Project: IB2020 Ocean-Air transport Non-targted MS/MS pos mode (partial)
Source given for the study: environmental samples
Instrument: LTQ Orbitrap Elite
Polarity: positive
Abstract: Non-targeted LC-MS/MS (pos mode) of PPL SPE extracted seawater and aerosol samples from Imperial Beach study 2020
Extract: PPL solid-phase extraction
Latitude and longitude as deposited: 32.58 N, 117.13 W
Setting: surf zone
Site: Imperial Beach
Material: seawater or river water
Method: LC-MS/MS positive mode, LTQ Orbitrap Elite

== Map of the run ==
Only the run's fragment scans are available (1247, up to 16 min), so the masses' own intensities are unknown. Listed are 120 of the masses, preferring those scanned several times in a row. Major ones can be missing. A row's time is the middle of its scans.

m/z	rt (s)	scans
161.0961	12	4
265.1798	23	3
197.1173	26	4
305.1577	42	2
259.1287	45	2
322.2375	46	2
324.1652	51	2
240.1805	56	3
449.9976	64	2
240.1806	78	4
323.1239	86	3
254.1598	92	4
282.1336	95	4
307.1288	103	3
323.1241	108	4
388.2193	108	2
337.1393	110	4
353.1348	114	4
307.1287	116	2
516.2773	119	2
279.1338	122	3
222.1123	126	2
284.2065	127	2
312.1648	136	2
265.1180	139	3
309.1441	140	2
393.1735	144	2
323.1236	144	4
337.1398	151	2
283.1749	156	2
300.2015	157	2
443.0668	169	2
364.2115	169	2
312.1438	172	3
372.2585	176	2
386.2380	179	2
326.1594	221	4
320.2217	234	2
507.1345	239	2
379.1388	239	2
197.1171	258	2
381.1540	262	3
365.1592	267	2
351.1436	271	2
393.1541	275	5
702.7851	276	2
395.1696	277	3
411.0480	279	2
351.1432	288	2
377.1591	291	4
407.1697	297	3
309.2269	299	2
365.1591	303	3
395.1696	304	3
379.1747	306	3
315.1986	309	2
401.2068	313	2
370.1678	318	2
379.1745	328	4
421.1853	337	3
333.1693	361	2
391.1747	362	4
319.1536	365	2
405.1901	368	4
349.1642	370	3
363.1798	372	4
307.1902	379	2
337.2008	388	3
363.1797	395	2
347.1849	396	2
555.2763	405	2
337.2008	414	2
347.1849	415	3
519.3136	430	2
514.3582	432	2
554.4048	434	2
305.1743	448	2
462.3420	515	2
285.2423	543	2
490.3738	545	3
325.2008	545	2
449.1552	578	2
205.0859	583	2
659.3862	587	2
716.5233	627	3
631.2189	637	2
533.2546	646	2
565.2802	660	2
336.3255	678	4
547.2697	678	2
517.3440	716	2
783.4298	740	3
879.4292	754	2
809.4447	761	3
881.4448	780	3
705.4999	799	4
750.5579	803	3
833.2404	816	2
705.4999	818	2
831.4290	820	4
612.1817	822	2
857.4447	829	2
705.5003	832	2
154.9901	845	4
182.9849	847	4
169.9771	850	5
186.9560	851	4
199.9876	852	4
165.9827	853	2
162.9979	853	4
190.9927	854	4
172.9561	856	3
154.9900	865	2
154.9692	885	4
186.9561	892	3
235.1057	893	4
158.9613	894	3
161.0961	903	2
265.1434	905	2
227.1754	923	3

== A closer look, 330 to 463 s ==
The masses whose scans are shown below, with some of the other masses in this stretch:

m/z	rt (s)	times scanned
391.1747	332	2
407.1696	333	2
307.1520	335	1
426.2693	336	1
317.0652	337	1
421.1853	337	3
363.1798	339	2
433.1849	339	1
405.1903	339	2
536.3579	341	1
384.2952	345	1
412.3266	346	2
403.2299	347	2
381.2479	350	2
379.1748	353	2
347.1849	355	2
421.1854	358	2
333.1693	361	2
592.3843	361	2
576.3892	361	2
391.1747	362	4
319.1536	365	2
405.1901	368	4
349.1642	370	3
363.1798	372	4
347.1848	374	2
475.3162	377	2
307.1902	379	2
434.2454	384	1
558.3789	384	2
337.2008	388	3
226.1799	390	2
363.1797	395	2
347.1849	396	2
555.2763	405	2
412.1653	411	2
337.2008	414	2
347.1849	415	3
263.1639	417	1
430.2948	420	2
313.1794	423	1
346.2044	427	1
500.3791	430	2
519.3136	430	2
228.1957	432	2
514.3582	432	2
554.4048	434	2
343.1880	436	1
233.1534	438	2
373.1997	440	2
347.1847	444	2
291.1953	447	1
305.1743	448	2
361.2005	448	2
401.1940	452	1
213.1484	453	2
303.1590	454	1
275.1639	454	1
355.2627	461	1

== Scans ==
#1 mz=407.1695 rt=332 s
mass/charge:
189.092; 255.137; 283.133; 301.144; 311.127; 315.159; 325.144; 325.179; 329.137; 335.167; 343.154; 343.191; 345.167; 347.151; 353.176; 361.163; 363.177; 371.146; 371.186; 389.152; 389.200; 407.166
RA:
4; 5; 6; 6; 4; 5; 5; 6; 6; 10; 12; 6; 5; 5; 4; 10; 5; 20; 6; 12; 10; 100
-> Losses from the precursor: 2 H2O to 371.146, CH2O2 to 361.163. Formula: undetermined. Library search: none.

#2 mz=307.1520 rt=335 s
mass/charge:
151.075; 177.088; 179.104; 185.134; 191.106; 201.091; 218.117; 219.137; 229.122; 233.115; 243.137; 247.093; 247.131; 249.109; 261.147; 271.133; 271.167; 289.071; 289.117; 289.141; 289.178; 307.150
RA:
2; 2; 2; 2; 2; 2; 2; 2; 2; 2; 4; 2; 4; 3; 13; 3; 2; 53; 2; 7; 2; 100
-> Losses from the precursor: H2O to 289.141, CH2O2 to 261.147. Formula: undetermined. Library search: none.

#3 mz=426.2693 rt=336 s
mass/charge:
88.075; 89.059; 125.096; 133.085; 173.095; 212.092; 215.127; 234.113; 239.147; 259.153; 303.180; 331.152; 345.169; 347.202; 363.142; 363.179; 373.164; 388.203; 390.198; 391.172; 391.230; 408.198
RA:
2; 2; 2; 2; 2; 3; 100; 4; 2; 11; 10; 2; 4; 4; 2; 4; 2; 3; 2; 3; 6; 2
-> Ion C19H40NO9+, likely [M+NH4]+ of C19H36O9; structure open. A better scan would help confirm this.
Chance of each structure for C19H36O9 [M+NH4]+: 13% O=C(O)CCCCCCCC(=O)OCCOCCOCCOCCOCCO (in silico) | 87% other
Fragment ions: m/z 391.230 C19H35O8+ (H2O + NH3 lost) | m/z 215.127 C11H19O4+

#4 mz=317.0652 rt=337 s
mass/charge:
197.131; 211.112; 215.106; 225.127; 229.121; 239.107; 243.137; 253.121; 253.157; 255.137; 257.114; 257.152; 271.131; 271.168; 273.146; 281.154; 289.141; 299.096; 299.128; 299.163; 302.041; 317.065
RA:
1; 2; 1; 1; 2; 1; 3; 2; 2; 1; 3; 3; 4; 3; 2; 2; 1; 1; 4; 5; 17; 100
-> Composition C16H13O7+; not identified further.

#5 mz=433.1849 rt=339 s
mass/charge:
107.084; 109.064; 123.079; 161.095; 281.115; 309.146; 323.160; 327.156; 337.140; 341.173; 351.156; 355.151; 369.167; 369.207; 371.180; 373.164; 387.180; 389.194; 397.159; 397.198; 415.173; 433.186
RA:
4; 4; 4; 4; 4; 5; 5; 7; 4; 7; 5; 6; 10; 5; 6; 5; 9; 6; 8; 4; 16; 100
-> Best ion formula, uncertain: C23H29O8+.

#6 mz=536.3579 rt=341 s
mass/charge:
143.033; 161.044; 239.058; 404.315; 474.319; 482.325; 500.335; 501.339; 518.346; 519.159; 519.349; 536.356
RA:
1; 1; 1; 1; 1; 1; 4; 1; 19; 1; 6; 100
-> Best ion formula, uncertain: C30H50NO7+.
Fragment ions: m/z 536.356 C30H50NO7+ precursor | m/z 518.346 C30H48NO6+ (H2O lost) | m/z 500.335 C30H46NO5+ (2 H2O lost) | m/z 482.325 C30H44NO4+ (3 H2O lost) | m/z 474.319 C28H44NO5+ (C2H6O2 lost) | m/z 143.033 C6H7O4+

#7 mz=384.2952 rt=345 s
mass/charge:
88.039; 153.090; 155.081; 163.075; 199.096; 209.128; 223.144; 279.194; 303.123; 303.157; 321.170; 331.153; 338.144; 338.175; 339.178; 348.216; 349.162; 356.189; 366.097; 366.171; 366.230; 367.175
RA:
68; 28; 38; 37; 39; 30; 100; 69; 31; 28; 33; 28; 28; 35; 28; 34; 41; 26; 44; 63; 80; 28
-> Small ions: 155.081 C7H11N2O2+, 153.090 C9H13O2+, 88.039 C3H6NO2+. Formula: undetermined. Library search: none.

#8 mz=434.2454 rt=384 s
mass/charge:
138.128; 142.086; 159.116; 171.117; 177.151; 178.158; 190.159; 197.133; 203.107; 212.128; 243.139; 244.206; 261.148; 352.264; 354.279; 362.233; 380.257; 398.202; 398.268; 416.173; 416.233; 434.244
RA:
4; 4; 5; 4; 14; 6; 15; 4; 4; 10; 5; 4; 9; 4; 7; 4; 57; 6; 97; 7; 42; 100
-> Losses from the precursor: H2O to 416.233, HCl to 398.268. Formula candidates: C25H37ClNO3+, score 0.09. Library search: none.

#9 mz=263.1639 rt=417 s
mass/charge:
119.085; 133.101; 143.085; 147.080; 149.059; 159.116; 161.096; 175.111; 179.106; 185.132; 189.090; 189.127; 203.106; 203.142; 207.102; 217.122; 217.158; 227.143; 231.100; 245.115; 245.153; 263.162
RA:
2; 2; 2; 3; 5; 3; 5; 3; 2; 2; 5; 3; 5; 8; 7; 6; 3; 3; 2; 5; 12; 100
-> Ion C16H23O3+, likely [M+H]+ of C16H22O3; structure open.
Fragment ions: m/z 263.162 C16H23O3+ precursor | m/z 245.153 C16H21O2+ (H2O lost) | m/z 227.143 C16H19O+ (2 H2O lost) | m/z 217.158 C15H21O+ (CH2O2 lost) | m/z 217.122 C14H17O2+ (C2H6O lost) | m/z 207.102 C12H15O3+ (C4H8 lost) | m/z 203.142 C14H19O+ (C2H4O2 lost) | m/z 203.106 C13H15O2+ (C3H8O lost) | m/z 189.127 C13H17O+ (C3H6O2 lost) | m/z 189.090 C12H13O2+ (C4H10O lost) | m/z 185.132 C14H17+ (C2H6O3 lost) | m/z 179.106 C11H15O2+ (C5H8O lost) | m/z 175.111 C12H15O+ (C4H8O2 lost) | m/z 161.096 C11H13O+ | m/z 159.116 C12H15+ | m/z 149.059 C9H9O2+ | m/z 147.080 C10H11O+ | m/z 143.085 C11H11+ | m/z 133.101 C10H13+ | m/z 119.085 C9H11+

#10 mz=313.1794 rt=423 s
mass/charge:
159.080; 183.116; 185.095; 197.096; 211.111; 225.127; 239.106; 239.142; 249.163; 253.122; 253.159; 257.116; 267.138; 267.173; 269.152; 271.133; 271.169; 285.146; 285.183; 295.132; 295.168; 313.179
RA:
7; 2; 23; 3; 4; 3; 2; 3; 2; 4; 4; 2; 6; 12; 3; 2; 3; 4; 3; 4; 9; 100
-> Composition C20H25O3+; not identified further.
Fragment ions: m/z 313.179 C20H25O3+ precursor | m/z 295.168 C20H23O2+ (H2O lost) | m/z 285.183 C19H25O2+ (CO lost) | m/z 271.169 C18H23O2+ (C2H2O lost) | m/z 269.152 C18H21O2+ (C2H4O lost) | m/z 267.173 C19H23O+ (CH2O2 lost) | m/z 267.138 C18H19O2+ (C2H6O lost) | m/z 257.116 C16H17O3+ (C4H8 lost) | m/z 249.163 C19H21+ (CH2O2 + H2O lost) | m/z 239.142 C17H19O+ (C3H6O2 lost) | m/z 239.106 C16H15O2+ (C4H10O lost) | m/z 225.127 C16H17O+ (C4H8O2 lost) | m/z 211.111 C15H15O+ | m/z 197.096 C14H13O+ | m/z 185.095 C13H13O+ | m/z 183.116 C14H15+ | m/z 159.080 C11H11O+

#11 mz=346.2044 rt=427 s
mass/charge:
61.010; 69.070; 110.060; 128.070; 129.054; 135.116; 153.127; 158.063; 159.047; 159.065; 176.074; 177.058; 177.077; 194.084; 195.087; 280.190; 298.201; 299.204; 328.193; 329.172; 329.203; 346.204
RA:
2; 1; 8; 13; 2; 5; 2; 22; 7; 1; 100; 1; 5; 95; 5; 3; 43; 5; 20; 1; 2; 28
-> Best ion formula, uncertain: C17H32NO4S+.
Fragment ions: m/z 346.204 C17H32NO4S+ precursor | m/z 328.193 C17H30NO3S+ (H2O lost) | m/z 298.201 C16H28NO4+ (CH4S lost) | m/z 194.084 C7H16NO3S+ | m/z 176.074 C7H14NO2S+ | m/z 159.047 C7H11O2S+ | m/z 158.063 C7H12NOS+ | m/z 135.116 C10H15+ | m/z 128.070 C6H10NO2+ | m/z 110.060 C6H8NO+

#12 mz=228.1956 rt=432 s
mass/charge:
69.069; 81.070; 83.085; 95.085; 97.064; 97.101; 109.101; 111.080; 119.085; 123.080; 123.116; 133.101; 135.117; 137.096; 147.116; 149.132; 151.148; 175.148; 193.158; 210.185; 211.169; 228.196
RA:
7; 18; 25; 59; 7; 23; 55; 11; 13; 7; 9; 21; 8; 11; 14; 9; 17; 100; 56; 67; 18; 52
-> Composition C13H26NO2+; not identified further. Class: Fatty Acyls.
Fragment ions: m/z 228.196 C13H26NO2+ precursor | m/z 211.169 C13H23O2+ (NH3 lost) | m/z 210.185 C13H24NO+ (H2O lost) | m/z 193.158 C13H21O+ (H2O + NH3 lost) | m/z 175.148 C13H19+ (2 H2O + NH3 lost) | m/z 151.148 C11H19+ (C2H7NO2 lost) | m/z 149.132 C11H17+ | m/z 147.116 C11H15+ | m/z 135.117 C10H15+ | m/z 133.101 C10H13+ | m/z 123.116 C9H15+ | m/z 123.080 C8H11O+ | m/z 119.085 C9H11+ | m/z 111.080 C7H11O+ | m/z 109.101 C8H13+ | m/z 97.101 C7H13+ | m/z 97.064 C6H9O+ | m/z 95.085 C7H11+ | m/z 83.085 C6H11+ | m/z 81.070 C6H9+ | m/z 69.069 C5H9+

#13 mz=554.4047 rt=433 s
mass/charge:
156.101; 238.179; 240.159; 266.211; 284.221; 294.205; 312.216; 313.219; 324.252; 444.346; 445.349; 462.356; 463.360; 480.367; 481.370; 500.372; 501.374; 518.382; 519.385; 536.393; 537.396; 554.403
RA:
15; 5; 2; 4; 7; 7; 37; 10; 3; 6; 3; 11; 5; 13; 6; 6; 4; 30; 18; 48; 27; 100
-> Ion C31H56NO7+, likely [M+H]+ of C31H55NO7; structure open.
Fragment ions: m/z 554.403 C31H56NO7+ precursor | m/z 536.393 C31H54NO6+ (H2O lost) | m/z 518.382 C31H52NO5+ (2 H2O lost) | m/z 500.372 C31H50NO4+ (3 H2O lost) | m/z 480.367 C28H50NO5+ (C3H6O2 lost) | m/z 462.356 C28H48NO4+ (C3H8O3 lost) | m/z 445.349 C25H49O6+ | m/z 444.346 C28H46NO3+ | m/z 324.252 C19H34NO3+ | m/z 312.216 C17H30NO4+ | m/z 294.205 C17H28NO3+ | m/z 284.221 C16H30NO3+ | m/z 266.211 C16H28NO2+ | m/z 240.159 C13H22NO3+ | m/z 238.179 C14H24NO2+ | m/z 156.101 C8H14NO2+

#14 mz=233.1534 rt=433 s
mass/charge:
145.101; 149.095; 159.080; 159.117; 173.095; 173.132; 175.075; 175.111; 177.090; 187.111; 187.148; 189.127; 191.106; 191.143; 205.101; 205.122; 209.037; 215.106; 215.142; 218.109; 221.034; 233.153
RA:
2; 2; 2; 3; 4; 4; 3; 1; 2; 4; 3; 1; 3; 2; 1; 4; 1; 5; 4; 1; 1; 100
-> Composition C15H21O2+; not identified further.
Fragment ions: m/z 233.153 C15H21O2+ precursor | m/z 215.142 C15H19O+ (H2O lost) | m/z 205.122 C13H17O2+ (C2H4 lost) | m/z 191.143 C13H19O+ (C2H2O lost) | m/z 191.106 C12H15O2+ (C3H6 lost) | m/z 189.127 C13H17O+ (C2H4O lost) | m/z 187.148 C14H19+ (CH2O2 lost) | m/z 187.111 C13H15O+ (C2H6O lost) | m/z 177.090 C11H13O2+ (C4H8 lost) | m/z 175.111 C12H15O+ (C3H6O lost) | m/z 175.075 C11H11O2+ (C4H10 lost) | m/z 173.132 C13H17+ (C2H4O2 lost) | m/z 173.095 C12H13O+ (C3H8O lost) | m/z 159.117 C12H15+ (C3H6O2 lost) | m/z 159.080 C11H11O+ (C4H10O lost) | m/z 149.095 C10H13O+ (C5H8O lost) | m/z 145.101 C11H13+ (C4H8O2 lost)

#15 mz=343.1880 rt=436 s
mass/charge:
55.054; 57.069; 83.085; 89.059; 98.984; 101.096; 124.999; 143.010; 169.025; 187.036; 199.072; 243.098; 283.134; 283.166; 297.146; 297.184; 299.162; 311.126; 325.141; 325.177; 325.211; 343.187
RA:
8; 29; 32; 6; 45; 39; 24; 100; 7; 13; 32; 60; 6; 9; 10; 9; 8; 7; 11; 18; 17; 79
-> Ion C14H32O7P+, likely [M+H]+ of C14H31O7P; structure open. Class: Organic phosphoric acids and derivatives.
Fragment ions: m/z 343.187 C14H32O7P+ precursor | m/z 325.177 C14H30O6P+ (H2O lost) | m/z 283.166 C12H28O5P+ (C2H4O2 lost) | m/z 243.098 C8H20O6P+ | m/z 199.072 C6H16O5P+ | m/z 187.036 C4H12O6P+ | m/z 169.025 C4H10O5P+ | m/z 143.010 C2H8O5P+ | m/z 124.999 C2H6O4P+ | m/z 101.096 C6H13O+ | m/z 98.984 H4O4P+ | m/z 89.059 C4H9O2+ | m/z 83.085 C6H11+ | m/z 57.069 C4H9+ | m/z 55.054 C4H7+

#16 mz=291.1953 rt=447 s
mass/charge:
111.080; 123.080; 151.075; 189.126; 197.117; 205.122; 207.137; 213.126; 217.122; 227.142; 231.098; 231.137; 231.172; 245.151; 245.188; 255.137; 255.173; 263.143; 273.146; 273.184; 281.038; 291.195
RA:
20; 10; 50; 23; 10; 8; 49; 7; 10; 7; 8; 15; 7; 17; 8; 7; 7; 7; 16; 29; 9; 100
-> Best ion formula, uncertain: C18H27O3+.
Fragment ions: m/z 291.195 C18H27O3+ precursor | m/z 273.184 C18H25O2+ (H2O lost) | m/z 255.173 C18H23O+ (2 H2O lost) | m/z 245.188 C17H25O+ (CH2O2 lost) | m/z 231.137 C15H19O2+ (C3H8O lost) | m/z 227.142 C16H19O+ | m/z 217.122 C14H17O2+ (C4H10O lost) | m/z 213.126 C15H17O+ | m/z 207.137 C13H19O2+ (C5H8O lost) | m/z 205.122 C13H17O2+ (C5H10O lost) | m/z 197.117 C11H17O3+ (C7H10 lost) | m/z 189.126 C13H17O+ | m/z 151.075 C9H11O2+ | m/z 123.080 C8H11O+ | m/z 111.080 C7H11O+

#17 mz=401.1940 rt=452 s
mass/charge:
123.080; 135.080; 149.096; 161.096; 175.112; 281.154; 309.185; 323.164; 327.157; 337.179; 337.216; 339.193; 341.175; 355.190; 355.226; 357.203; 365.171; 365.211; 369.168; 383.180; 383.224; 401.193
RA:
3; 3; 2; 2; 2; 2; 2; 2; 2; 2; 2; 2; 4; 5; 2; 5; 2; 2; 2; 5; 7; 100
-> Best ion formula, uncertain: C21H30NaO6+. This ion alone may not settle the call.

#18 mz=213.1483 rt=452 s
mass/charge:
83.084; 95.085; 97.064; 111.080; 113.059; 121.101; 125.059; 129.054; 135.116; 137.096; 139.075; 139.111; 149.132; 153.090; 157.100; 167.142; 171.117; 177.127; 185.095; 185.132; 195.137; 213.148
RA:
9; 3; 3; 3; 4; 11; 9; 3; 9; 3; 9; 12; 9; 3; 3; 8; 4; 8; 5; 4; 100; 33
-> Ion C12H21O3+, likely [M+H]+ of C12H20O3; structure open.
Chance of each structure for C12H20O3 [M+H]+: 6% 5-hexyl-4-hydroxy-3,5-dimethylfuran-2-one, CCCCCCC1(C)OC(=O)C(C)=C1O | 4% Alkyldihydropyrone D, CC1=C(O)CC(CCCC(C)C)OC1=O | 3% Alkyldihydropyrone C, CCC(C)CCC1CC(O)=C(C)C(=O)O1 | 87% other
Fragment ions: m/z 213.148 C12H21O3+ precursor | m/z 195.137 C12H19O2+ (H2O lost) | m/z 177.127 C12H17O+ (2 H2O lost) | m/z 167.142 C11H19O+ (CH2O2 lost) | m/z 149.132 C11H17+ (CH2O2 + H2O lost) | m/z 139.111 C9H15O+ (C3H6O2 lost) | m/z 139.075 C8H11O2+ (C4H10O lost) | m/z 135.116 C10H15+ (C2H6O3 lost) | m/z 125.059 C7H9O2+ (C5H12O lost) | m/z 121.101 C9H13+ (C3H8O3 lost)

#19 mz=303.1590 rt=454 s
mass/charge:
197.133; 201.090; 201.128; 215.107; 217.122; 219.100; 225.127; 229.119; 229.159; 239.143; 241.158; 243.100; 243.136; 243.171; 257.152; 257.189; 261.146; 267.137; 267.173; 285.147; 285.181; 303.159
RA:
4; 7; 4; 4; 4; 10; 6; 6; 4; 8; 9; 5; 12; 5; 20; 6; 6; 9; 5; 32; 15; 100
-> Composition C18H23O4+; not identified further.
Fragment ions: m/z 303.159 C18H23O4+ precursor | m/z 285.147 C18H21O3+ (H2O lost) | m/z 267.137 C18H19O2+ (2 H2O lost) | m/z 257.152 C17H21O2+ (CH2O2 lost) | m/z 243.136 C16H19O2+ (C2H4O2 lost) | m/z 243.100 C15H15O3+ (C3H8O lost) | m/z 241.158 C17H21O+ (CH2O3 lost) | m/z 239.143 C17H19O+ (CH2O2 + H2O lost) | m/z 229.159 C16H21O+ (C2H2O3 lost) | m/z 225.127 C16H17O+ (C2H6O3 lost) | m/z 219.100 C13H15O3+ (C5H8O lost) | m/z 217.122 C14H17O2+ (C4H6O2 lost) | m/z 201.090 C13H13O2+

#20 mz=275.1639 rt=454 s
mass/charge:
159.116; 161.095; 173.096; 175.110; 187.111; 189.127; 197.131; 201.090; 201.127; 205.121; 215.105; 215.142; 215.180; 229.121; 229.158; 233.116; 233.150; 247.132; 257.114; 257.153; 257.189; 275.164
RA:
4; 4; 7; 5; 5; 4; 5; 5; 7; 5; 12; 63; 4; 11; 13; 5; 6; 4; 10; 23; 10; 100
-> Best ion formula, uncertain: C17H23O3+. Possibly formed in the source.
Fragment ions: m/z 275.164 C17H23O3+ precursor | m/z 257.153 C17H21O2+ (H2O lost) | m/z 247.132 C15H19O3+ (C2H4 lost) | m/z 233.116 C14H17O3+ (C3H6 lost) | m/z 229.158 C16H21O+ (CH2O2 lost) | m/z 229.121 C15H17O2+ (C2H6O lost) | m/z 215.142 C15H19O+ (C2H4O2 lost) | m/z 215.105 C14H15O2+ (C3H8O lost) | m/z 205.121 C13H17O2+ (C4H6O lost) | m/z 201.127 C14H17O+ (C3H6O2 lost) | m/z 201.090 C13H13O2+ (C4H10O lost) | m/z 197.131 C15H17+ (C2H6O3 lost) | m/z 189.127 C13H17O+ (C4H6O2 lost) | m/z 187.111 C13H15O+ (C4H8O2 lost) | m/z 175.110 C12H15O+ | m/z 173.096 C12H13O+ | m/z 161.095 C11H13O+ | m/z 159.116 C12H15+

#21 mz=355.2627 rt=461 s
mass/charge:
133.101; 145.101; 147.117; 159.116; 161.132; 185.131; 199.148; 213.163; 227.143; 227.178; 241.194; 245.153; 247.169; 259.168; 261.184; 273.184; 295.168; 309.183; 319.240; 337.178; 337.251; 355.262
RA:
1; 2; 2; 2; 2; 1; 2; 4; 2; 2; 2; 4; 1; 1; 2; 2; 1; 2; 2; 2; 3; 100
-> Composition C24H35O2+; not identified further. Class: Steroids and steroid derivatives.
Fragment ions: m/z 355.262 C24H35O2+ precursor | m/z 337.251 C24H33O+ (H2O lost) | m/z 319.240 C24H31+ (2 H2O lost) | m/z 273.184 C18H25O2+ (C6H10 lost) | m/z 261.184 C17H25O2+ (C7H10 lost) | m/z 259.168 C17H23O2+ (C7H12 lost) | m/z 247.169 C16H23O2+ | m/z 245.153 C16H21O2+ | m/z 241.194 C18H25+ | m/z 227.178 C17H23+ | m/z 213.163 C16H21+ | m/z 199.148 C15H19+ | m/z 185.131 C14H17+ | m/z 161.132 C12H17+ | m/z 159.116 C12H15+ | m/z 147.117 C11H15+ | m/z 145.101 C11H13+ | m/z 133.101 C10H13+

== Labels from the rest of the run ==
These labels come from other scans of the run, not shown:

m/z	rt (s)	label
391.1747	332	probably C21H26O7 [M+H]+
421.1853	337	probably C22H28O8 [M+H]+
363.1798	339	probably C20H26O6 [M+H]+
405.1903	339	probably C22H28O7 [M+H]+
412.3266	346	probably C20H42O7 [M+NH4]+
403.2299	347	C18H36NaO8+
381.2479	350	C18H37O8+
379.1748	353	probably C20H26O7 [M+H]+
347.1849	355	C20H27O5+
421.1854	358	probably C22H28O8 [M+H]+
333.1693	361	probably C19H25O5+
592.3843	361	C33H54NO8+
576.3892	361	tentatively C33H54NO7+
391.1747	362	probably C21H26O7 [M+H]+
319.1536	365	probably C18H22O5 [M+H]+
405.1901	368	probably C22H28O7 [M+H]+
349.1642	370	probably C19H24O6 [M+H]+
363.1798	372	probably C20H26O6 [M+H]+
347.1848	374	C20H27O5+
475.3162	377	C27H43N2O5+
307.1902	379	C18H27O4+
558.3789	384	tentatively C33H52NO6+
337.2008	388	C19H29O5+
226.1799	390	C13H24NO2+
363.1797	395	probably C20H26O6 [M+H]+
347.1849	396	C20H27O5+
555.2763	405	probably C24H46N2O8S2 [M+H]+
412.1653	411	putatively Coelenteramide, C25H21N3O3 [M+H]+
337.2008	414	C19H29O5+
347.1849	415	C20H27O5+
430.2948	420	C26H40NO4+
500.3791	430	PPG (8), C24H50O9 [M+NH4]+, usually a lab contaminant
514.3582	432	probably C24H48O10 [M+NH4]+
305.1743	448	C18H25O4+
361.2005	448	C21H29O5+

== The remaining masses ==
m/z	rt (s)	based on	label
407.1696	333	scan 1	unknown
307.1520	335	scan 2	unknown
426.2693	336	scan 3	probably C19H36O9 [M+NH4]+
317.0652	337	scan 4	probably C16H13O7+
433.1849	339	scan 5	tentatively C23H29O8+
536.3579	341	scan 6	tentatively C30H50NO7+
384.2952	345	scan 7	unknown
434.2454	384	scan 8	unknown
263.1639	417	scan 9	probably C16H22O3 [M+H]+
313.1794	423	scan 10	C20H25O3+
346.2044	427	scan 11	tentatively C17H32NO4S+
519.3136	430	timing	probably [M+Na]+ of the molecule that gives 514.3582 (C24H48O10)
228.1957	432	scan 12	C13H26NO2+
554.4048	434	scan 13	probably C31H55NO7 [M+H]+
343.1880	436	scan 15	probably C14H31O7P [M+H]+
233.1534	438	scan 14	C15H21O2+
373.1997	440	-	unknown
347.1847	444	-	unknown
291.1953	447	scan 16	tentatively C18H27O3+
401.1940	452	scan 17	tentatively C21H30NaO6+
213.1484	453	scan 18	probably C12H20O3 [M+H]+
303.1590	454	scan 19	C18H23O4+
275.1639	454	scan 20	tentatively C17H23O3+
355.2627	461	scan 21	C24H35O2+

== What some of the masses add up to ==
- At 432 s, 2 masses probably come from one molecule, C24H48O10: 514.3582 [M+NH4]+ and 519.3136 [M+Na]+.